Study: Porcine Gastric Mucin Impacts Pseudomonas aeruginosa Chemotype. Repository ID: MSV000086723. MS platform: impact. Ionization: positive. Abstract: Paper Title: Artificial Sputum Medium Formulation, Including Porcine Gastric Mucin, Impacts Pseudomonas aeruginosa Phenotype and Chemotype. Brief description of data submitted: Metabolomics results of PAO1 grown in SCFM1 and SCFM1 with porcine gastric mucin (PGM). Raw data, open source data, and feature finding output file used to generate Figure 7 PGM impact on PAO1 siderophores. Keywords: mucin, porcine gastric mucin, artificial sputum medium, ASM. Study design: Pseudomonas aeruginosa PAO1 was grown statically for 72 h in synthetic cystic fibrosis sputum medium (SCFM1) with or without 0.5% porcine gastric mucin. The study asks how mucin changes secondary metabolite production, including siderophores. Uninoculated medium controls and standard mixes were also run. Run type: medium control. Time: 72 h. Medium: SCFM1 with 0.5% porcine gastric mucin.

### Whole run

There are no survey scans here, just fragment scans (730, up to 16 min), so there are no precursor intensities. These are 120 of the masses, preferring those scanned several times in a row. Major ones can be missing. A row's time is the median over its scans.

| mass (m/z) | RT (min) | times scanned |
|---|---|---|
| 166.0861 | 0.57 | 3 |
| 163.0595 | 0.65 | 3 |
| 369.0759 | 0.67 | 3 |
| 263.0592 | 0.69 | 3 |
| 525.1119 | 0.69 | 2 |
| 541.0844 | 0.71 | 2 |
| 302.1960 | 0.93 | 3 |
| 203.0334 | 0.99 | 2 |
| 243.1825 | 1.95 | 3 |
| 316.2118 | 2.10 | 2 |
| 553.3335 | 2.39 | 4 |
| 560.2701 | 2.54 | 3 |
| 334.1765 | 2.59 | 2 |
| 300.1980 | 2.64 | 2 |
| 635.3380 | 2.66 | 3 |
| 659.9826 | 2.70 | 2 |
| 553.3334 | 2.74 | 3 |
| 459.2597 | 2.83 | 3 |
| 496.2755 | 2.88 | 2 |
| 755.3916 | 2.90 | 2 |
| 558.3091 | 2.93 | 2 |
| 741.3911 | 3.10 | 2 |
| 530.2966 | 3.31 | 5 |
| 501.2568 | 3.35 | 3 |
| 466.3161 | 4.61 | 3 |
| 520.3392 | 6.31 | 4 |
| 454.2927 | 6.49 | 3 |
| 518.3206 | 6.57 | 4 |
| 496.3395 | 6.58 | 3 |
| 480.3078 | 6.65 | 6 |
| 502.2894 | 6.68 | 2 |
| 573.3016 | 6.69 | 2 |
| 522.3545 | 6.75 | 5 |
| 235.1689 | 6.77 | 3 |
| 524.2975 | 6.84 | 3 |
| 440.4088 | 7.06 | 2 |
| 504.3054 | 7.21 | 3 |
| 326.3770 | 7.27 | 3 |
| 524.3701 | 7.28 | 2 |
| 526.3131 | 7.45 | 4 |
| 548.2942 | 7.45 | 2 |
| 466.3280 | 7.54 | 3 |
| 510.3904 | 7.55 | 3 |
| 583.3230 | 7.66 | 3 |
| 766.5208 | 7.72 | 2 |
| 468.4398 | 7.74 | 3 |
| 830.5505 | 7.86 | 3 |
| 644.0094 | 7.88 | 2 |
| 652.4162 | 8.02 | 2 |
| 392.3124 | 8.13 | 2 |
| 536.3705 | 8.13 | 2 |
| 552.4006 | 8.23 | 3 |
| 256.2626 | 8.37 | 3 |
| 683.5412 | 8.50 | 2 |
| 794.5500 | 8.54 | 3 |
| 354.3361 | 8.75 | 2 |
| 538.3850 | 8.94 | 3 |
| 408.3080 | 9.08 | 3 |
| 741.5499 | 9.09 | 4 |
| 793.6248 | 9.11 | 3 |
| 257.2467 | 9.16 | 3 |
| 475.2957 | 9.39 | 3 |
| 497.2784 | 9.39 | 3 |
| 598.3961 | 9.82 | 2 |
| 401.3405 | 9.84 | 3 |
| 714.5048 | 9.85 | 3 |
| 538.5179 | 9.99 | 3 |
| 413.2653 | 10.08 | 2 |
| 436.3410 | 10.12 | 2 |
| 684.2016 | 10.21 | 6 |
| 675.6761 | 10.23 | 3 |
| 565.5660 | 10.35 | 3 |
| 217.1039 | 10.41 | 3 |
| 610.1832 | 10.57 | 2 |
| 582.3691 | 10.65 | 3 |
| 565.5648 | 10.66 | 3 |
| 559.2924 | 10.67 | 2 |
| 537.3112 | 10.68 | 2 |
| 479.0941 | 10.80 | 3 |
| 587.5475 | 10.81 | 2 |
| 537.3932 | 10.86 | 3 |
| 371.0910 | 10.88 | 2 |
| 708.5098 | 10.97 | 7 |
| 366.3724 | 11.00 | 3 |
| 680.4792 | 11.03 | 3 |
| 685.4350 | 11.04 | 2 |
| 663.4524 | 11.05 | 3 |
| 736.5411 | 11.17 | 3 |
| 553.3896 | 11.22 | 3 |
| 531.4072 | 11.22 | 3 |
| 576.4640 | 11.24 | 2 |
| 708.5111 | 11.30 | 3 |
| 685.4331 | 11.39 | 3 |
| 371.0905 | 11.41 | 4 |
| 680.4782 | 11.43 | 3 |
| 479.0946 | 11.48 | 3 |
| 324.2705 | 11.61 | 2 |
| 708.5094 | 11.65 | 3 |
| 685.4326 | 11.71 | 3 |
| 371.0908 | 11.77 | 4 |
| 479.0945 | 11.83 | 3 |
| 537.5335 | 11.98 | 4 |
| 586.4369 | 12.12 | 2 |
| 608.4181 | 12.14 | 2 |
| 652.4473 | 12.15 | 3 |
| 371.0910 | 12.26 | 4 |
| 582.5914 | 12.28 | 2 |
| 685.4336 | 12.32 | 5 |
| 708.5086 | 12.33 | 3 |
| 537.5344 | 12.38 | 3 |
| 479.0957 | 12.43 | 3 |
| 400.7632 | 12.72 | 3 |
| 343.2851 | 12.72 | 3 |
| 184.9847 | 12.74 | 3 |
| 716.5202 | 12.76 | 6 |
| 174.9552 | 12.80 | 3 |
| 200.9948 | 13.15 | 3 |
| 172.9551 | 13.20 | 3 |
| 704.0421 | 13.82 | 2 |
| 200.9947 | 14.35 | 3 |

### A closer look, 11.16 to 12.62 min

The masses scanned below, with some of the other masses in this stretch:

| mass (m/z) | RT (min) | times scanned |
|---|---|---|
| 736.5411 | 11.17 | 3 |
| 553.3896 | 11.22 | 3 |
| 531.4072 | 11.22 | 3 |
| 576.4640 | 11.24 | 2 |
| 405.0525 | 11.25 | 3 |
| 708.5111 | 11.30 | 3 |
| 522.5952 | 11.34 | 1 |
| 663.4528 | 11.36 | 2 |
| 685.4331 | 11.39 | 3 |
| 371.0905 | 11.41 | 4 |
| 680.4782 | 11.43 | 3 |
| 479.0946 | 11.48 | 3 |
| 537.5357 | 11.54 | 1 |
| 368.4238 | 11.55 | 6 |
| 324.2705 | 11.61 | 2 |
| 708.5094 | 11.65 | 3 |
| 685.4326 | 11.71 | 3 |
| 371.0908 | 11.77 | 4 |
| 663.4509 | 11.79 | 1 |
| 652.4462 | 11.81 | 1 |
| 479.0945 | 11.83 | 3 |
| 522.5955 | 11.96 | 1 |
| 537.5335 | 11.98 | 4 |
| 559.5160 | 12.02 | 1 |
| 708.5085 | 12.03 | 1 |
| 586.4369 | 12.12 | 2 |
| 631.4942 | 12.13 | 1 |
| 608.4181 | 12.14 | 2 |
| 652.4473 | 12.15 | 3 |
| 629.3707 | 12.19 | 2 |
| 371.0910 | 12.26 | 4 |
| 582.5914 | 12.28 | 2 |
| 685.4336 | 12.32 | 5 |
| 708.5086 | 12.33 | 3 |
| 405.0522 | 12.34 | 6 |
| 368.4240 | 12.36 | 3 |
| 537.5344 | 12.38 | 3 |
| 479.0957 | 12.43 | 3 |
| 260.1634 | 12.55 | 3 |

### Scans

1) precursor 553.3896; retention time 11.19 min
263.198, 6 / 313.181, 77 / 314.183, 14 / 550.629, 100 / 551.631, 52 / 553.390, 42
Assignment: Best ion formula, uncertain: C30H58NaO5S+. Much of the strong signal is not assigned to this ion.

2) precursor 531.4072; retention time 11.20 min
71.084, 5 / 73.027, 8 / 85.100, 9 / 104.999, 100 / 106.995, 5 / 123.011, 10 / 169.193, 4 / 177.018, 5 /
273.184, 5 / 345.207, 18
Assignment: The ion is C30H59O5S+. Likely class: Carboxylic acids and derivatives.
Peak formulas, by exact mass: 71.084 C5H11+ | 73.027 C3H5O2+ | 85.100 C6H13+ | 104.999 C3H5O2S+ | 123.011 C3H7O3S+ | 169.193 C12H25+ | 273.184 C18H25O2+ | 345.207 C18H33O4S+

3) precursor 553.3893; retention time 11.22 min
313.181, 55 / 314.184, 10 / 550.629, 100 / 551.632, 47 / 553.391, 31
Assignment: Best ion formula, uncertain: C30H58NaO5S+. Much of the strong signal is not assigned to this ion.

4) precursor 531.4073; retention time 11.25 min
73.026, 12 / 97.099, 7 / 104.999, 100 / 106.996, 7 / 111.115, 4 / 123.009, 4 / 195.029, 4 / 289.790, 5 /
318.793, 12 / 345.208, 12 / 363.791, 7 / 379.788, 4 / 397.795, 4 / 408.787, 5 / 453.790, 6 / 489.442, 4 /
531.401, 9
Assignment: Likely CCCCCCCCCCCCOC(=O)CCSCCC(=O)OCCCCCCC(O)CCCCC or a close isomer (C30H58O5S, [M+H]+). Likely class: Carboxylic acids and derivatives.
Peak formulas, by exact mass: 104.999 C3H5O2S+ | 345.208 C18H33O4S+ | 531.401 C30H59O5S+ precursor

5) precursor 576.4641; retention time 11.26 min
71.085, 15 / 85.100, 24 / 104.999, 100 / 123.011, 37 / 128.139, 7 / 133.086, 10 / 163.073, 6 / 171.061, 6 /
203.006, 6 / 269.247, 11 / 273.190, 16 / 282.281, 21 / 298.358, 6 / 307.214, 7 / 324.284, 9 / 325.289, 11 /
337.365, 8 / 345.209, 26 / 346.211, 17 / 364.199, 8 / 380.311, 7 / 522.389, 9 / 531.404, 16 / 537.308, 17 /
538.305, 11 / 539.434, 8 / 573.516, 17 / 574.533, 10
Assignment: Best ion formula, uncertain: C32H66NO5S+.
Peak formulas, by exact mass: 71.085 C5H11+ | 85.100 C6H13+ | 104.999 C3H5O2S+ | 123.011 C3H7O3S+ | 325.289 C21H41S+ | 531.404 C30H59O5S+

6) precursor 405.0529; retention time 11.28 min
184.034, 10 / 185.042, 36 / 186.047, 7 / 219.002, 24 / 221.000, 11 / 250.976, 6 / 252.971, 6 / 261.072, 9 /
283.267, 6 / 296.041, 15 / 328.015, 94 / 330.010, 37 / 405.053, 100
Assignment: Ion C24H18ClS2+, likely [M]+ of C24H18ClS2; structure open.

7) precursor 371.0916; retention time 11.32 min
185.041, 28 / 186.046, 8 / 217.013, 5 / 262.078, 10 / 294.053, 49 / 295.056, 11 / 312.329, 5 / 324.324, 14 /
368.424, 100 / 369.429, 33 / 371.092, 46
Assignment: Best ion formula, uncertain: C24H19S2+. Much of the strong signal is not assigned to this ion.

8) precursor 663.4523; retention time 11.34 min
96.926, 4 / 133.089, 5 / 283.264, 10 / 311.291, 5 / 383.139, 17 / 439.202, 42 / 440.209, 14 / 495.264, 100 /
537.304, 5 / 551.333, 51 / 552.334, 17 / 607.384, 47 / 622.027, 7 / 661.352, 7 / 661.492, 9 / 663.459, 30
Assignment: Best ion formula, uncertain: C42H64O4P+. Another ion of the same compound would help confirm this.
Peak formulas, by exact mass: 383.139 C22H24O4P+ | 439.202 C26H32O4P+ | 440.209 C26H33O4P+• | 495.264 C30H40O4P+ | 607.384 C38H56O4P+

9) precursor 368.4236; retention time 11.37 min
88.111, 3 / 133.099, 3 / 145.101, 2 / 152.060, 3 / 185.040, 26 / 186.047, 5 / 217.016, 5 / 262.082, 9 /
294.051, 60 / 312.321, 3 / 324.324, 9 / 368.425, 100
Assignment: Best ion formula, uncertain: C25H54N+. This scan alone may not settle the call.

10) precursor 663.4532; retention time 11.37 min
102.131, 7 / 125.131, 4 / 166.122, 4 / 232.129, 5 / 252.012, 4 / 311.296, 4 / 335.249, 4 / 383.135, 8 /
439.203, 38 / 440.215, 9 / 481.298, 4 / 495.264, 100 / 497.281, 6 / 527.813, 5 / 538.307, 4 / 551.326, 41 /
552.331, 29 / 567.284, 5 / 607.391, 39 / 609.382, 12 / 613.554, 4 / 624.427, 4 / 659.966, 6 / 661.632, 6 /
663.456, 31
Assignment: Best ion formula, uncertain: C42H64O4P+. Another ion of the same compound would help confirm this.
Peak formulas, by exact mass: 495.264 C30H40O4P+ | 497.281 C30H42O4P+ | 551.326 C34H48O4P+ | 552.331 C34H49O4P+• | 607.391 C38H56O4P+ | 663.456 C42H64O4P+ precursor

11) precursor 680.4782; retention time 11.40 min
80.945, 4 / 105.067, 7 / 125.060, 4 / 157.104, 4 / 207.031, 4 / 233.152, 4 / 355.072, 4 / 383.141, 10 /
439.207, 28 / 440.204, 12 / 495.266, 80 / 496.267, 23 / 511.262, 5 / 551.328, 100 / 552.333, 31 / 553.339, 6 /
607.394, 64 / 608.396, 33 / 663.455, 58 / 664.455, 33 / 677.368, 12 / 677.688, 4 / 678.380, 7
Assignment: Best ion formula, uncertain: C42H67NO4P+. This scan alone may not settle the call.

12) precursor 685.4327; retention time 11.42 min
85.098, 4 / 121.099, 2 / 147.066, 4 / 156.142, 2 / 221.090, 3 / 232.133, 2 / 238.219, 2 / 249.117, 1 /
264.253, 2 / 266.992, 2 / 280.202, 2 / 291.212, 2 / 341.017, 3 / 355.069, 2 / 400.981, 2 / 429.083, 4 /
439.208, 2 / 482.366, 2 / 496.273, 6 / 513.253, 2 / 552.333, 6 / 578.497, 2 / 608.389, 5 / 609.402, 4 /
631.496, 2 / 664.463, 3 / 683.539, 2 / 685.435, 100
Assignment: Best ion formula, uncertain: C42H63NaO4P+. Another ion of the same compound would help confirm this.

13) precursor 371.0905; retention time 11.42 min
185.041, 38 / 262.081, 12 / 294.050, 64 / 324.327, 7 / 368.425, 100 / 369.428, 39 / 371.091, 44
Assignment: Best ion formula, uncertain: C24H19S2+.

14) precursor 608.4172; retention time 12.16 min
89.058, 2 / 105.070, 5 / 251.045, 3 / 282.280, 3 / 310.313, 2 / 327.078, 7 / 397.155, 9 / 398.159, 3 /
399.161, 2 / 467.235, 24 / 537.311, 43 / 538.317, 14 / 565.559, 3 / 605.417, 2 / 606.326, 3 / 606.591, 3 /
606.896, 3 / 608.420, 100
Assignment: Best ion formula, uncertain: C36H60NNaO3P+. Another ion of the same compound would help confirm this.

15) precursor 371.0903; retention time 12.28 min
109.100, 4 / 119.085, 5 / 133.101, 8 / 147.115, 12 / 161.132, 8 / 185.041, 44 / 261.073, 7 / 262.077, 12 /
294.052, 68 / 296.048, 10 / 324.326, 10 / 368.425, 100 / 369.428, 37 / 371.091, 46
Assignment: Best ion formula, uncertain: C24H19S2+.

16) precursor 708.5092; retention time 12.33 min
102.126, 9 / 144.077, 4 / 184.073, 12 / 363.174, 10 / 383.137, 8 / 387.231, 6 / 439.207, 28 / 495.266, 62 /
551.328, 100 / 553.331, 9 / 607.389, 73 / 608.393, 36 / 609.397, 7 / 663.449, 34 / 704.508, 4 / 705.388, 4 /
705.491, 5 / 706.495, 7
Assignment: Losses from the precursor: C2H7N to 663.449. Small ions: 102.126 C6H16N+. No confident formula. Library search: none.

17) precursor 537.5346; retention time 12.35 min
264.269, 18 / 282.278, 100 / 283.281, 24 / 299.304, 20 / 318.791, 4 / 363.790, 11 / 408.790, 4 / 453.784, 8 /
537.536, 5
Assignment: Tentatively N-[2-(hexadecanoylamino)ethyl]hexadecanamide, CCCCCCCCCCCCCCCC(=O)NCCNC(=O)CCCCCCCCCCCCCCC or a related isomer (C34H68N2O2, [M+H]+). Likely class: Fatty Acyls. This scan alone may not settle the call.
Peak formulas, by exact mass: 282.278 C18H36NO+ | 299.304 C18H39N2O+ | 537.536 C34H69N2O2+ precursor

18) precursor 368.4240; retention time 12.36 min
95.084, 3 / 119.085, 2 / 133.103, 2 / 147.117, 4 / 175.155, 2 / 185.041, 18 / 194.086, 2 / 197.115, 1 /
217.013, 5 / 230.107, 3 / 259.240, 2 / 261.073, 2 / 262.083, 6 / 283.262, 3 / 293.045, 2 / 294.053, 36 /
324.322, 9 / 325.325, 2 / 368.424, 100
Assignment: Small ions: 147.117 C11H15+, 119.085 C9H11+. No confident formula. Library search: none.

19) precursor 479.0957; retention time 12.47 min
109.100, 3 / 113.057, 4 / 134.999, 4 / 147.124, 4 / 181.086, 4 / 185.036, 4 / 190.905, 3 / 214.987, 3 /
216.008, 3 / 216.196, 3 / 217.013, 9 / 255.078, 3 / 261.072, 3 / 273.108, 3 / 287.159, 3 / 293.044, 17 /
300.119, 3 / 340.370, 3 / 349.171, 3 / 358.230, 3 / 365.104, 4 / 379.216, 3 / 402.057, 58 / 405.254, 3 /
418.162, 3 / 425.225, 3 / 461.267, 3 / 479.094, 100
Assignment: The ion is C30H23S3+. This scan alone may not settle the call.

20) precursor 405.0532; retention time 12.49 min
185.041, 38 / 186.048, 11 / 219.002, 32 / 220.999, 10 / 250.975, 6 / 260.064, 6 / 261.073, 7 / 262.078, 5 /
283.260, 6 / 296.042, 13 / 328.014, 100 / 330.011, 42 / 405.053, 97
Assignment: Ion C24H18ClS2+, likely [M]+ of C24H18ClS2; structure open.
Peak formulas, by exact mass: 185.041 C12H9S+ | 186.048 C12H10S+• | 219.002 C12H8ClS+ | 250.975 C12H8ClS2+ | 328.014 C18H13ClS2+• | 405.053 C24H18ClS2+ precursor
Structure candidates for C24H18ClS2 [M]+, most likely first: Clc1ccc(Sc2ccc([S+](c3ccccc3)c3ccccc3)cc2)cc1 (in silico): 0.18 | (4-chlorophenyl)-phenyl-(4-phenylsulfanylphenyl)sulfanium, Clc1ccc([S+](c2ccccc2)c2ccc(Sc3ccccc3)cc2)cc1: 0.08 | other: 0.74

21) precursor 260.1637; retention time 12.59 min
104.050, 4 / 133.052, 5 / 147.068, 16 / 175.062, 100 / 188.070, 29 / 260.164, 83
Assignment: Putatively 2-heptyl-3-hydroxy-4(1H)-Quinolone (C16H21NO2, [M+H]+): CCCCCCCc1[nH]c2ccccc2c(=O)c1O. Compound class: Organoheterocyclic compounds / Quinolines and derivatives.
Peak formulas, by exact mass: 104.050 C7H6N+ | 147.068 C9H9NO+• | 175.062 C10H9NO2+• | 188.070 C11H10NO2+ | 260.164 C16H22NO2+ precursor

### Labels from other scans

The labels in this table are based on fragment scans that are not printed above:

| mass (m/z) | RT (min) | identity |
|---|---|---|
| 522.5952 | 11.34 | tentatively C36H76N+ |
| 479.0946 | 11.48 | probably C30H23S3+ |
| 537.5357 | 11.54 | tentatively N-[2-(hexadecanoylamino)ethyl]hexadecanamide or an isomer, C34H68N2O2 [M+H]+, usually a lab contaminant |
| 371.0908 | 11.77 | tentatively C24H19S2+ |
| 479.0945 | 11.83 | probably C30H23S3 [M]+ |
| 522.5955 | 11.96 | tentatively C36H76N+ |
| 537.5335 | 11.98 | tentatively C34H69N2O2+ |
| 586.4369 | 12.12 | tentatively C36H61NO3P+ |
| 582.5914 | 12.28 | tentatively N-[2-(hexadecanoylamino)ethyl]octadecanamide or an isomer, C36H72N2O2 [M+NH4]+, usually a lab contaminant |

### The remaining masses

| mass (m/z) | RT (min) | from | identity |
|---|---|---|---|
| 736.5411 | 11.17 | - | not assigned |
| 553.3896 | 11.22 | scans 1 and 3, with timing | probably [M+Na]+ of the molecule that gives 531.4072 (likely CCCCCCCCCCCCOC(=O)CCSCCC(=O)OCCCCCCC(O)CCCCC or an isomer), usually a lab contaminant |
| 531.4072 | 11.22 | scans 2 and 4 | likely CCCCCCCCCCCCOC(=O)CCSCCC(=O)OCCCCCCC(O)CCCCC or an isomer, C30H58O5S [M+H]+, usually a lab contaminant |
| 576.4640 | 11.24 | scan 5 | tentatively C32H66NO5S+ |
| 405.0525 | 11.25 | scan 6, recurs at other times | probably C24H18ClS2 [M]+ (perhaps background, or a peak's tail) |
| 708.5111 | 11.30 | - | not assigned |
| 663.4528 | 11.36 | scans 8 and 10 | tentatively C42H64O4P+ |
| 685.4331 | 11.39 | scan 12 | tentatively C42H63NaO4P+ |
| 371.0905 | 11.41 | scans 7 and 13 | tentatively C24H19S2+ (the spectrum may be mixed) |
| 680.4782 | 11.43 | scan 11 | tentatively C42H67NO4P+ |
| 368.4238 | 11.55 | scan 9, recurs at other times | tentatively C25H54N+ (perhaps background, or a peak's tail) |
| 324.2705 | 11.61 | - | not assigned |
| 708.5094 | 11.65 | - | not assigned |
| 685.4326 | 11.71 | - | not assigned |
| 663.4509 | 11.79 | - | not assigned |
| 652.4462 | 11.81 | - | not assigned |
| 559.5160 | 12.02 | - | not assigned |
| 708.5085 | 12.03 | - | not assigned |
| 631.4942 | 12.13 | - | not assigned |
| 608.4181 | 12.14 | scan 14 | tentatively C36H60NNaO3P+ |
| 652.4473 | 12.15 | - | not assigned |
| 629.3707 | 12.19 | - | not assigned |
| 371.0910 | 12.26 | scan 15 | tentatively C24H19S2+ |
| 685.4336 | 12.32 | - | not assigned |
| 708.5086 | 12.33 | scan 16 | not assigned |
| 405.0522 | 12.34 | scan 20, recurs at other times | probably C24H18ClS2 [M]+ (perhaps background, or a peak's tail) |
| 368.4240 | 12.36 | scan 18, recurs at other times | not assigned (perhaps background, or a peak's tail) |
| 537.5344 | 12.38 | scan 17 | tentatively N-[2-(hexadecanoylamino)ethyl]hexadecanamide or an isomer, C34H68N2O2 [M+H]+, usually a lab contaminant |
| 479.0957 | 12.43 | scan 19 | probably C30H23S3+ |
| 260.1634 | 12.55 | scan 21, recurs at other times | putatively 2-heptyl-3-hydroxy-4(1H)-Quinolone, C16H21NO2 [M+H]+ (perhaps background, or a peak's tail) |

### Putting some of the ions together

- At 11.22 min, 2 masses probably come from one molecule, likely CCCCCCCCCCCCOC(=O)CCSCCC(=O)OCCCCCCC(O)CCCCC or an isomer (C30H58O5S), usually a lab contaminant: 531.4072 [M+H]+ and 553.3896 [M+Na]+.